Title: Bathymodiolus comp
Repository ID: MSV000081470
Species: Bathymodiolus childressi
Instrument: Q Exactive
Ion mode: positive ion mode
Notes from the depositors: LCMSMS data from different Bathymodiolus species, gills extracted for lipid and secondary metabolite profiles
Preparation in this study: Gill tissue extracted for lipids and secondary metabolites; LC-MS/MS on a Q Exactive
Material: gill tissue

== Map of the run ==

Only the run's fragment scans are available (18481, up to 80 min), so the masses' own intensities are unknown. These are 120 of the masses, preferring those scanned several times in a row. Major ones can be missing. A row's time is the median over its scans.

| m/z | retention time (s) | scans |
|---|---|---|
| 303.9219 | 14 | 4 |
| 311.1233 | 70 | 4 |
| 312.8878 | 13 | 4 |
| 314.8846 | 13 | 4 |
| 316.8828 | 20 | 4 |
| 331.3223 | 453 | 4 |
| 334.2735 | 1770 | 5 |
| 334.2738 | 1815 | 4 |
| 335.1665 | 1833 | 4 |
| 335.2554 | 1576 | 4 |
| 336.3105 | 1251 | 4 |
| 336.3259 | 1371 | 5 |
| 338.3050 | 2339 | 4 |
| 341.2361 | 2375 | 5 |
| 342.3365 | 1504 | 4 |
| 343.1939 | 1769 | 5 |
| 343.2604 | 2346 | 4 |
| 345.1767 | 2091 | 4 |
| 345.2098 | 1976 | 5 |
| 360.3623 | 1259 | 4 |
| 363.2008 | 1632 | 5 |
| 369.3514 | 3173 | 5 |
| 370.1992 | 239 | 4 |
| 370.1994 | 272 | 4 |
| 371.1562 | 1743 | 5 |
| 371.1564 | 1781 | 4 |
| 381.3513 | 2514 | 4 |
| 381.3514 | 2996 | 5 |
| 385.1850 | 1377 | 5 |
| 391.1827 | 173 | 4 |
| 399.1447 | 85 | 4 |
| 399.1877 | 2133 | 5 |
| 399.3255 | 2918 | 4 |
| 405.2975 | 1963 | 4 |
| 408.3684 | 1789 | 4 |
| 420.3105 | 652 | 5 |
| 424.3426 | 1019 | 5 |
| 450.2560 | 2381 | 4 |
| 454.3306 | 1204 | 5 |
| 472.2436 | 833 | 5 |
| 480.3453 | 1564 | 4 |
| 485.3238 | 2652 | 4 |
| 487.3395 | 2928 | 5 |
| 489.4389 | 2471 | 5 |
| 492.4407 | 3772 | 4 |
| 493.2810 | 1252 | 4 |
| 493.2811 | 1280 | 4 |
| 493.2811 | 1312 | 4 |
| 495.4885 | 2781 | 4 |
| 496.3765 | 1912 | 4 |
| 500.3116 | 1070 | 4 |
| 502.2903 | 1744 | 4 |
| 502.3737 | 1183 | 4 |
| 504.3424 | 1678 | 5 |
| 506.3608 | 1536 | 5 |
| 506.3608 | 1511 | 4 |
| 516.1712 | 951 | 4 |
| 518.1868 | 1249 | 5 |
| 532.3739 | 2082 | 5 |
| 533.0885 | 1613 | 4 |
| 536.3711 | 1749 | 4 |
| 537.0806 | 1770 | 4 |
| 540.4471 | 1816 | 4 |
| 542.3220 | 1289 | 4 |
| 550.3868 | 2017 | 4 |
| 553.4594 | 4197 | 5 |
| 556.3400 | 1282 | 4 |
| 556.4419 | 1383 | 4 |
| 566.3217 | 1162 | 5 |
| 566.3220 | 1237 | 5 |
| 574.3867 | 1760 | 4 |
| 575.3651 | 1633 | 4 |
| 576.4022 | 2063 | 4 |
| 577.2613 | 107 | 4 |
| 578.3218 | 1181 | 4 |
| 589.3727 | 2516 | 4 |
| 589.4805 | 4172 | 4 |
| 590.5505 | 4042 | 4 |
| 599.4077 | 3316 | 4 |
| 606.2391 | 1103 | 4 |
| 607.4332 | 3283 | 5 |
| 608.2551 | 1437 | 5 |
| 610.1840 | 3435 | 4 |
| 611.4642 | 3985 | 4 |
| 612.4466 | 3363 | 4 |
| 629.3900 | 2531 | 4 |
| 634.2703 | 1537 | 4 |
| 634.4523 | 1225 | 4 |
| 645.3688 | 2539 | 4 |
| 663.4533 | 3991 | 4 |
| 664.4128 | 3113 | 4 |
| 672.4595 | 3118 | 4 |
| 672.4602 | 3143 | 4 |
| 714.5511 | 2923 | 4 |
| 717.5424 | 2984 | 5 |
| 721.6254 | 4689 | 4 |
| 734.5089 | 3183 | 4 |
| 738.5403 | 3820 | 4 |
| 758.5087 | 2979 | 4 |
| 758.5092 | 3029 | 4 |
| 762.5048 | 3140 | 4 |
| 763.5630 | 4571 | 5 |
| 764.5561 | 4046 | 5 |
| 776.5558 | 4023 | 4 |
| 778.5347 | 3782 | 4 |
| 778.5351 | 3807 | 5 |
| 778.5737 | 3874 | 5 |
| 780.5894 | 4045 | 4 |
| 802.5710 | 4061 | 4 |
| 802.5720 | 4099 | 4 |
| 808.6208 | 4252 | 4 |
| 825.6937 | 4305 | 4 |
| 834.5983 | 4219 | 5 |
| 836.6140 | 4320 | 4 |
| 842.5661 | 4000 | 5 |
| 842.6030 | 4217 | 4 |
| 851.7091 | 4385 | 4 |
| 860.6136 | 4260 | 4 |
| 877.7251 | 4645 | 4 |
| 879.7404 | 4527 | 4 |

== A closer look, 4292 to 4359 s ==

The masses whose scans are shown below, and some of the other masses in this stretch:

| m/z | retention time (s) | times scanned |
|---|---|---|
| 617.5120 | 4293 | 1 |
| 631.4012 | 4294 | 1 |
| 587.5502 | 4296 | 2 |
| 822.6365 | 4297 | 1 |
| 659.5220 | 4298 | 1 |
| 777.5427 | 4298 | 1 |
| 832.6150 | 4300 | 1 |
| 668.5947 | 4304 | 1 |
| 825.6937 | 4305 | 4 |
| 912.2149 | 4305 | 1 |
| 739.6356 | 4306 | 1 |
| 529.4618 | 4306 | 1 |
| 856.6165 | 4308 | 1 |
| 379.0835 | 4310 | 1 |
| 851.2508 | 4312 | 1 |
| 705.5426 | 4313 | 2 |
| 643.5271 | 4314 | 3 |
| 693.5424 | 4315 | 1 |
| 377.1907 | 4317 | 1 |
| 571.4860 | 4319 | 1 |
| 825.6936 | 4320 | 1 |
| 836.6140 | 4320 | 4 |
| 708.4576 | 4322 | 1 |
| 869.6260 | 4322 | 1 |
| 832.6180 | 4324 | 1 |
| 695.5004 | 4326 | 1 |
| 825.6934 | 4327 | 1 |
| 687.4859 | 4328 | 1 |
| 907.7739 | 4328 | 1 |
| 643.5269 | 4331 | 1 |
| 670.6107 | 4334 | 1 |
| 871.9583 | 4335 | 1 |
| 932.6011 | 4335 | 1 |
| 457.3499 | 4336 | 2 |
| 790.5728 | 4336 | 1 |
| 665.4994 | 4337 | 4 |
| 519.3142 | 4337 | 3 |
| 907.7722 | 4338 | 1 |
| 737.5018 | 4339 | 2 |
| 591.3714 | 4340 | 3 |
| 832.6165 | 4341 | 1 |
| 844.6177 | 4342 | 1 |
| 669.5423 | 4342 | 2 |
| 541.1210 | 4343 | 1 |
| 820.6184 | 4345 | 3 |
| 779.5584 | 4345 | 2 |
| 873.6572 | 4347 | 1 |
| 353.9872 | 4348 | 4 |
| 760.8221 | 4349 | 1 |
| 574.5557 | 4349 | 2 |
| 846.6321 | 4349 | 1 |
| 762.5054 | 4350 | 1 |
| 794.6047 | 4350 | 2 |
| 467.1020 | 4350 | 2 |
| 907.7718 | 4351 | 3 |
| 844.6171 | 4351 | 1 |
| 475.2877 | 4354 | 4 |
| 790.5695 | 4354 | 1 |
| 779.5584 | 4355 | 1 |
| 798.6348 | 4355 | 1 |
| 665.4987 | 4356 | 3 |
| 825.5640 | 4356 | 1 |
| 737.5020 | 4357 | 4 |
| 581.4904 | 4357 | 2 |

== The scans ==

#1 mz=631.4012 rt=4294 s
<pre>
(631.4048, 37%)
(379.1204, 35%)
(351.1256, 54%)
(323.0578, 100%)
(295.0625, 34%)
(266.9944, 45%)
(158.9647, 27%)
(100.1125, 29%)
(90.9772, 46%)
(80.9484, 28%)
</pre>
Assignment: By mass alone: 100.1125 C6H14N+. No confident formula. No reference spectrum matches.

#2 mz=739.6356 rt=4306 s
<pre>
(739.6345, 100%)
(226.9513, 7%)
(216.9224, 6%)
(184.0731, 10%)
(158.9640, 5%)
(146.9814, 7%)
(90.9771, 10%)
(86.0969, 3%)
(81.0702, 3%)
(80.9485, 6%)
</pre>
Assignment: By mass alone: 86.0969 C5H12N+, 81.0702 C6H9+. No confident formula. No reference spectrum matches.

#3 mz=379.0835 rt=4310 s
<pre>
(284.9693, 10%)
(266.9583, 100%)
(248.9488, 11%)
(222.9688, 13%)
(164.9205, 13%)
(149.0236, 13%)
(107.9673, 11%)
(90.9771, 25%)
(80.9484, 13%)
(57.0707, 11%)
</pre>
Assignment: Reads as iron adduct ion (FeC9H27N2O8S+). Confidence 0.53.

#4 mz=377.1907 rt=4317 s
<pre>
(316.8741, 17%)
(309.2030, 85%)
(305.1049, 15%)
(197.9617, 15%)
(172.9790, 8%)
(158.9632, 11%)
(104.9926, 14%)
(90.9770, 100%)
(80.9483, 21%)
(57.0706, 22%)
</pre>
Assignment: By mass alone: 57.0706 C4H9+. No confident formula. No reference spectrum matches.

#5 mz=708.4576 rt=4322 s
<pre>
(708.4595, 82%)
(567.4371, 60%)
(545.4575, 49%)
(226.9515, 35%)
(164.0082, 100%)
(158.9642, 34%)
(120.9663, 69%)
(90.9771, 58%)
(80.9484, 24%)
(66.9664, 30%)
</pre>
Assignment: C37H68NNaO8P+; most likely C37H68NO8P as [M+Na]+. No structure assigned.

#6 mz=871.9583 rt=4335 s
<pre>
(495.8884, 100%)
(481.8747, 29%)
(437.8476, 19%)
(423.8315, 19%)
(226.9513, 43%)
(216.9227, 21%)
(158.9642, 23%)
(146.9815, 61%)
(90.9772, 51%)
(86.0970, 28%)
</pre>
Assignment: By mass alone: 86.0970 C5H12N+. No confident formula. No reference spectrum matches.

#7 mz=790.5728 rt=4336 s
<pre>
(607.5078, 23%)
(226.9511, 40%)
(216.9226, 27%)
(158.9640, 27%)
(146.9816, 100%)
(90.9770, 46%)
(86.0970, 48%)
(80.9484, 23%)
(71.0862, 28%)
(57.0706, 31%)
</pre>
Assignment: Tentative composition C44H82NNaO7P+. Another ion of the same compound would help confirm this. Confidence 0.61.
Fragment ions: 57.0706: C4H9+; 71.0862: C5H11+; 86.0970: C5H12N+; 146.9816: C2H5NaO4P+

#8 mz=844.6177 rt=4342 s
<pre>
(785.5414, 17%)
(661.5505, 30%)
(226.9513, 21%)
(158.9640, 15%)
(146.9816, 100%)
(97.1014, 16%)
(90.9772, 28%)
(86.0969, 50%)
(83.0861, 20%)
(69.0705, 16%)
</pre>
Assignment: By mass alone: 97.1014 C7H13+, 86.0969 C5H12N+, 83.0861 C6H11+, 69.0705 C5H9+. No confident formula. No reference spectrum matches.

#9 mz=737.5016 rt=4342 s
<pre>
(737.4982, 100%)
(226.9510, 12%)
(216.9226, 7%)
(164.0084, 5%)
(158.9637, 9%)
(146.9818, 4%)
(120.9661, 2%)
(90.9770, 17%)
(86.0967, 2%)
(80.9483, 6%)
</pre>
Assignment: By mass alone: 86.0967 C5H12N+. No confident formula. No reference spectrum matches.

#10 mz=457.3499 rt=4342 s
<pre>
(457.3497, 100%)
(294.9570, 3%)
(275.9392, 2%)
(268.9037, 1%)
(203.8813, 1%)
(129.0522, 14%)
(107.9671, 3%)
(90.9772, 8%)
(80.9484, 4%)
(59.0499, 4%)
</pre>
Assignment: By mass alone: 59.0499 C3H7O+. No confident formula. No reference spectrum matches.

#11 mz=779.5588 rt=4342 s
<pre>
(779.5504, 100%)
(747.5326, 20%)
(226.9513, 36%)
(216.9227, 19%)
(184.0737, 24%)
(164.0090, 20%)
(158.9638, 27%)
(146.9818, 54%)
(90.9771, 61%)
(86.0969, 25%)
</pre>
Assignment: By mass alone: 86.0969 C5H12N+. No confident formula. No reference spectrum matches.

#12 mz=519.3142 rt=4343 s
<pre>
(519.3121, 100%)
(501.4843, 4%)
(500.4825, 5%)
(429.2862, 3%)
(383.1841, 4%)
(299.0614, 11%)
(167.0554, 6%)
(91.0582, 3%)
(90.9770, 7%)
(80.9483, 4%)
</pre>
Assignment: No confident formula. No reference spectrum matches.

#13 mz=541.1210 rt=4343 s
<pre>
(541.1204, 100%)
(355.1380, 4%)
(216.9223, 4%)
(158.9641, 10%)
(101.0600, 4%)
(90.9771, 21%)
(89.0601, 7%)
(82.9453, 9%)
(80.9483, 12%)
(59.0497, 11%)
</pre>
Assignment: By mass alone: 101.0600 C5H9O2+, 89.0601 C4H9O2+, 59.0497 C3H7O+. No confident formula. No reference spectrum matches.

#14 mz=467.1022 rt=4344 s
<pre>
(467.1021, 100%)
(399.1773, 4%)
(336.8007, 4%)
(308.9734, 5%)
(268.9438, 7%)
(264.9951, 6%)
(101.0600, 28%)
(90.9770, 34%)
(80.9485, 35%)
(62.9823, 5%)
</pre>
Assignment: Likely inorganic or metal-containing ion. Confidence 0.80.

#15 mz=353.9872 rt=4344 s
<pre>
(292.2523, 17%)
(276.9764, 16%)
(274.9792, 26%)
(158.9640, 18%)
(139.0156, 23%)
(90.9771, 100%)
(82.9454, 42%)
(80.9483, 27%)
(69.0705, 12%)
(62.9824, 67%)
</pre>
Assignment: Likely inorganic or metal-containing ion. Confidence 0.80.

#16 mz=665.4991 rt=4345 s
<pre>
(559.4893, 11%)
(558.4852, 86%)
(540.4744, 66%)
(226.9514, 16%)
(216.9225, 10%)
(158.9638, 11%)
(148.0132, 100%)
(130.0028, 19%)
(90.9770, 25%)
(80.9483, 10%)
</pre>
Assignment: Tentative composition C36H71N2NaO5P+. Another ion of the same compound would help confirm this.

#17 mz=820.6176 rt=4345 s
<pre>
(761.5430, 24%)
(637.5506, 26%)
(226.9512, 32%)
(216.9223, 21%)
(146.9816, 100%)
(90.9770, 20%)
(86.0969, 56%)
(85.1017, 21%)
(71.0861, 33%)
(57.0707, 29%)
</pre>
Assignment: Tentatively the lipid PC O-38:3 (C46H88NO7P, [M+Na]+). Confidence 0.55.
Fragment ions: 57.0707: C4H9+; 71.0861: C5H11+; 85.1017: C6H13+; 86.0969: C5H12N+; 146.9816: C2H5NaO4P+

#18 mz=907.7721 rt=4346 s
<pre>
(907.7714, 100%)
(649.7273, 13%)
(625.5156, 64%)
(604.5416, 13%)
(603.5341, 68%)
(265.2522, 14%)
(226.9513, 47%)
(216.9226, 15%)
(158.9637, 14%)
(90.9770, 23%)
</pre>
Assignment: C57H104NaO6+; most likely C57H104O6 as [M+Na]+. No structure assigned.

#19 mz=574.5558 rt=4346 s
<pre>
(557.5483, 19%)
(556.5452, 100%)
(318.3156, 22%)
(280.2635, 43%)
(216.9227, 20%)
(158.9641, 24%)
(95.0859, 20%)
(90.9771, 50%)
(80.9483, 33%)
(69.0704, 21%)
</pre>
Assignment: Tentative composition C38H72NO2+. Confidence 0.81.
Fragment ions: 69.0704: C5H9+; 95.0859: C7H11+; 318.3156: C22H40N+; 556.5452: C38H70NO+ (H2O lost)

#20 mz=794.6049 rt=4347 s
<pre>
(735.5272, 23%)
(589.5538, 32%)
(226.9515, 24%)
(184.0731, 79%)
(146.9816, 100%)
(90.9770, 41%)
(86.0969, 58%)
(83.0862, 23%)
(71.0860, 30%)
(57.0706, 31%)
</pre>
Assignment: By mass alone: 86.0969 C5H12N+, 83.0862 C6H11+, 71.0860 C5H11+, 57.0706 C4H9+. No confident formula. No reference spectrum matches.

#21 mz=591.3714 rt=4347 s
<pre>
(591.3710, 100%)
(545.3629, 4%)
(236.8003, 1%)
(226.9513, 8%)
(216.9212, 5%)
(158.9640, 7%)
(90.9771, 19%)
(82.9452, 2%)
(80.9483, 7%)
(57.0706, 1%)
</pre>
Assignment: By mass alone: 57.0706 C4H9+. No confident formula. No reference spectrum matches.

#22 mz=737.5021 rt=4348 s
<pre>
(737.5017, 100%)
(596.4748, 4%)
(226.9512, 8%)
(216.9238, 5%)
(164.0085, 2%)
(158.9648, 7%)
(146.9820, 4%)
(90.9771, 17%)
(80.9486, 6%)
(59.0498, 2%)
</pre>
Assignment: By mass alone: 59.0498 C3H7O+. No confident formula. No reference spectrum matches.

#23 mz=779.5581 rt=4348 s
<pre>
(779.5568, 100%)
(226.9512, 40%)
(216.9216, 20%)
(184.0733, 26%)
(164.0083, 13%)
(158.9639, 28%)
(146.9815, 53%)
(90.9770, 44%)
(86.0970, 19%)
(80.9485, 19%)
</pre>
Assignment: By mass alone: 86.0970 C5H12N+. No confident formula. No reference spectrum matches.

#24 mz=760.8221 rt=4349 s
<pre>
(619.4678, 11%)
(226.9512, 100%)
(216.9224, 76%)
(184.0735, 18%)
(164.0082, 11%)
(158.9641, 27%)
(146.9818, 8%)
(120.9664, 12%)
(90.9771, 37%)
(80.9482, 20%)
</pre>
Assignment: Reads as salt cluster ion (C10H10O20ClNa12+). Confidence 0.74.

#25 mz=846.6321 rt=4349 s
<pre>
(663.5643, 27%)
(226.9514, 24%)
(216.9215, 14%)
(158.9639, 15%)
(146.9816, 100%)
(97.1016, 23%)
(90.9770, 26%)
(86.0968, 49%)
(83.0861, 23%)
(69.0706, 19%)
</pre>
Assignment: By mass alone: 97.1016 C7H13+, 86.0968 C5H12N+, 83.0861 C6H11+, 69.0706 C5H9+. No confident formula. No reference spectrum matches.

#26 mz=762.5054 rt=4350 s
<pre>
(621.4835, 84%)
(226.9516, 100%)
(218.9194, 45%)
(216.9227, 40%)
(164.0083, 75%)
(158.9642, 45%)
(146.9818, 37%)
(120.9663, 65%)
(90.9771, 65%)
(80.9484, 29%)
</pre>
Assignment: Tentative composition C41H74NNaO8P+. Some main peaks are unassigned, so the spectrum may be mixed.

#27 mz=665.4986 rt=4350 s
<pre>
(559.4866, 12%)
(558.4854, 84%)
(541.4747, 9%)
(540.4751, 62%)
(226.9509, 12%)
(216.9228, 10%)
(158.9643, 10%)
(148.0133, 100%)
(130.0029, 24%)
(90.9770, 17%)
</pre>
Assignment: Tentative composition C36H71N2NaO5P+. Another ion of the same compound would help confirm this.

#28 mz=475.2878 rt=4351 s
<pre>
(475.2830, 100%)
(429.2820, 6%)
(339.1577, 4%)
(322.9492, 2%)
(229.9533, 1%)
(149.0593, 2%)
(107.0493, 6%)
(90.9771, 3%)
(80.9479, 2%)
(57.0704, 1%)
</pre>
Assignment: By mass alone: 107.0493 C7H7O+, 57.0704 C4H9+. No confident formula. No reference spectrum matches.

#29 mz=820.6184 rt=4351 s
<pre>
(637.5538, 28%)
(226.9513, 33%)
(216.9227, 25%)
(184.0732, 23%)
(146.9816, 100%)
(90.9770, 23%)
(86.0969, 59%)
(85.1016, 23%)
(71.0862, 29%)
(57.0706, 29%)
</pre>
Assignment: Tentatively the lipid PC O-38:3 (C46H88NO7P, [M+Na]+). Confidence 0.55.
Fragment ions: 57.0706: C4H9+; 71.0862: C5H11+; 85.1016: C6H13+; 86.0969: C5H12N+; 146.9816: C2H5NaO4P+

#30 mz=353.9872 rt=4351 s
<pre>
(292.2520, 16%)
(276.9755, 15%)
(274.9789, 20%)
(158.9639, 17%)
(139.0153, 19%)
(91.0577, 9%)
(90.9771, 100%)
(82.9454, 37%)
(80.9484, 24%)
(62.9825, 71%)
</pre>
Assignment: Likely inorganic or metal-containing ion. Confidence 0.80.

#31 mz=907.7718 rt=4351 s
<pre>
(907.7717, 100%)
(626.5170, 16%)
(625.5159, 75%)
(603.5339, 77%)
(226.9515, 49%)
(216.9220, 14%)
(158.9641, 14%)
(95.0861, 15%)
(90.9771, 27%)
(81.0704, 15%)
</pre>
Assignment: C57H104NaO6+; most likely C57H104O6 as [M+Na]+. No structure assigned.

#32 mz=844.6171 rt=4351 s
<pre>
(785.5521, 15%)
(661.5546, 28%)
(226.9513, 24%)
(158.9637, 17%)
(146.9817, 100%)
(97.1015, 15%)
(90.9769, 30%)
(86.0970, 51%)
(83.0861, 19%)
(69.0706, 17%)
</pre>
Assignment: By mass alone: 97.1015 C7H13+, 86.0970 C5H12N+, 83.0861 C6H11+, 69.0706 C5H9+. No confident formula. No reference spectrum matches.

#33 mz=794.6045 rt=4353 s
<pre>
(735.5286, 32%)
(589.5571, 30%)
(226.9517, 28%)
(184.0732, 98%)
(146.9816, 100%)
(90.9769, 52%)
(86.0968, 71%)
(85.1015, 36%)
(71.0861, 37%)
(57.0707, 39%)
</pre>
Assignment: By mass alone: 86.0968 C5H12N+, 85.1015 C6H13+, 71.0861 C5H11+. No confident formula. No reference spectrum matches.

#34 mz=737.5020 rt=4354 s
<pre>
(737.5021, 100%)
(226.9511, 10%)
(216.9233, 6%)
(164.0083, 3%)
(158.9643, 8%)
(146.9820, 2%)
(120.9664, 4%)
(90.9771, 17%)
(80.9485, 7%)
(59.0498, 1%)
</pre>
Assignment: By mass alone: 59.0498 C3H7O+. No confident formula. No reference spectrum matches.

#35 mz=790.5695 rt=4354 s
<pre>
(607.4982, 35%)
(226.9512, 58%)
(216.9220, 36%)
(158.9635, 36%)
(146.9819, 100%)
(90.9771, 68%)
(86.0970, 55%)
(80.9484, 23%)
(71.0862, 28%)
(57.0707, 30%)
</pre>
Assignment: By mass alone: 86.0970 C5H12N+, 71.0862 C5H11+. No confident formula. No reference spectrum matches.

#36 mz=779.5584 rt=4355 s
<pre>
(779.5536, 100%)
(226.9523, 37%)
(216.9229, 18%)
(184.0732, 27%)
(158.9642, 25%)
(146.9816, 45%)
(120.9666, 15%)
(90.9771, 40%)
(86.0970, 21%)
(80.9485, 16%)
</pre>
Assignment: By mass alone: 86.0970 C5H12N+. No confident formula. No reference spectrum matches.

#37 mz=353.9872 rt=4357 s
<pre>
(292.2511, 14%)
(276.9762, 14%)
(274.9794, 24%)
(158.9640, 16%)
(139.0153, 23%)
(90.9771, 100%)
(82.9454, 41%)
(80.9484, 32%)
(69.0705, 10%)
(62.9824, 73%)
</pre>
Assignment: Likely inorganic or metal-containing ion. Confidence 0.80.

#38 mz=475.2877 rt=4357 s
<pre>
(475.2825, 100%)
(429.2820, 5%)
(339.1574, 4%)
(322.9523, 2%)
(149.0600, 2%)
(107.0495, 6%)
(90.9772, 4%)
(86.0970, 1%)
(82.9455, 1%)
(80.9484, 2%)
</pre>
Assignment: By mass alone: 107.0495 C7H7O+, 86.0970 C5H12N+. No confident formula. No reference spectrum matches.

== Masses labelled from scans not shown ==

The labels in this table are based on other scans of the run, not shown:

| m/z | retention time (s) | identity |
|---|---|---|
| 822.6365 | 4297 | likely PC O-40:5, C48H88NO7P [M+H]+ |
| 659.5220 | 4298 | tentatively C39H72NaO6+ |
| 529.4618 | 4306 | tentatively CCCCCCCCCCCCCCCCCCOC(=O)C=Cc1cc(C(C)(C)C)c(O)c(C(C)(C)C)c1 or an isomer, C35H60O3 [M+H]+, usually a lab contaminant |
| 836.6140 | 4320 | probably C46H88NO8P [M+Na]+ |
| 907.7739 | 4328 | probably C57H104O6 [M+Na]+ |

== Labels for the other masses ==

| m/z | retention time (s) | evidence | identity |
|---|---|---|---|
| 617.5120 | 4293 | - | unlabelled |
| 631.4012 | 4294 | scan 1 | unlabelled |
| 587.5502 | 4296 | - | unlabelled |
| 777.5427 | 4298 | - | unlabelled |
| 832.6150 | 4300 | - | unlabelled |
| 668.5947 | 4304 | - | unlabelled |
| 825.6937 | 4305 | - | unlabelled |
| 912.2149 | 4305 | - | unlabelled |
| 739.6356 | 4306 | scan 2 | unlabelled |
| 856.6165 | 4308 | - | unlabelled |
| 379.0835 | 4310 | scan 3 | probably an iron adduct ion |
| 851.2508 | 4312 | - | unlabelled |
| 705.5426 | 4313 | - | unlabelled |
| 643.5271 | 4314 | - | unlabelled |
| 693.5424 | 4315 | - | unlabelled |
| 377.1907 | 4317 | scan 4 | unlabelled |
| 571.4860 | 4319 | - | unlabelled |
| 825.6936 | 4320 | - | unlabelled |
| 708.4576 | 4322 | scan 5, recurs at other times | probably C37H68NO8P [M+Na]+ (perhaps background, or a peak's tail) |
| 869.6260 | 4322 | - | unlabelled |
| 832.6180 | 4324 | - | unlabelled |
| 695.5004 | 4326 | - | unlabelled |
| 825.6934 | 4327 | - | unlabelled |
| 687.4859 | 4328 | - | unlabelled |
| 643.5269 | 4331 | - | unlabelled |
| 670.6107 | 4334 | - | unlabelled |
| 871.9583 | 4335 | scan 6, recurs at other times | unlabelled (perhaps background, or a peak's tail) |
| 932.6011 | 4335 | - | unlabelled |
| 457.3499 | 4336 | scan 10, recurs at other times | unlabelled (perhaps background, or a peak's tail) |
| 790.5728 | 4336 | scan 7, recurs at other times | tentatively C44H82NNaO7P+ (perhaps background, or a peak's tail) |
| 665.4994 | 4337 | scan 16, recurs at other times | tentatively C36H71N2NaO5P+ (perhaps background, or a peak's tail) |
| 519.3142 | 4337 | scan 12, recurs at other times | unlabelled (perhaps background, or a peak's tail) |
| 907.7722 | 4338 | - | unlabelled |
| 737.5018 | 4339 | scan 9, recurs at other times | unlabelled (perhaps background, or a peak's tail) |
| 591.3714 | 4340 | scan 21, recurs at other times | unlabelled (perhaps background, or a peak's tail) |
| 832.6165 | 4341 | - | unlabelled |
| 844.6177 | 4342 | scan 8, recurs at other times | unlabelled (perhaps background, or a peak's tail) |
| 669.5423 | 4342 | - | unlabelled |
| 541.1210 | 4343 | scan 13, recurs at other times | unlabelled (perhaps background, or a peak's tail) |
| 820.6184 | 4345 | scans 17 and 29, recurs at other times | tentatively PC O-38:3, C46H88NO7P [M+Na]+ (perhaps background, or a peak's tail) |
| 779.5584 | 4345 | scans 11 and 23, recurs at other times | unlabelled (perhaps background, or a peak's tail) |
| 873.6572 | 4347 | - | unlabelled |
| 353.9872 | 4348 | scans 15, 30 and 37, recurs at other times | probably an inorganic or metal-containing ion (perhaps background, or a peak's tail) |
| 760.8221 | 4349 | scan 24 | probably a salt cluster ion |
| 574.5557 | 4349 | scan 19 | tentatively C38H72NO2+ |
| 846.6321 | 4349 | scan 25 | unlabelled |
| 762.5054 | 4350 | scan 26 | tentatively C41H74NNaO8P+ (the spectrum may be mixed) |
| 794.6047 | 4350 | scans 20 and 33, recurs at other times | unlabelled (perhaps background, or a peak's tail) |
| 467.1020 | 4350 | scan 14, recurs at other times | probably an inorganic or metal-containing ion (perhaps background, or a peak's tail) |
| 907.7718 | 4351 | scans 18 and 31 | probably C57H104O6 [M+Na]+ |
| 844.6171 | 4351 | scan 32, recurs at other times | unlabelled (perhaps background, or a peak's tail) |
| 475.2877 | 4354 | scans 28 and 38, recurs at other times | unlabelled (perhaps background, or a peak's tail) |
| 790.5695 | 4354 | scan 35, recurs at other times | unlabelled (perhaps background, or a peak's tail) |
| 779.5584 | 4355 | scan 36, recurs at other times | unlabelled (perhaps background, or a peak's tail) |
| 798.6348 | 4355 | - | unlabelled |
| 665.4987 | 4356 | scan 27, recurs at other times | tentatively C36H71N2NaO5P+ (perhaps background, or a peak's tail) |
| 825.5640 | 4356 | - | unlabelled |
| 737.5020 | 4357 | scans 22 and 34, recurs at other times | unlabelled (perhaps background, or a peak's tail) |
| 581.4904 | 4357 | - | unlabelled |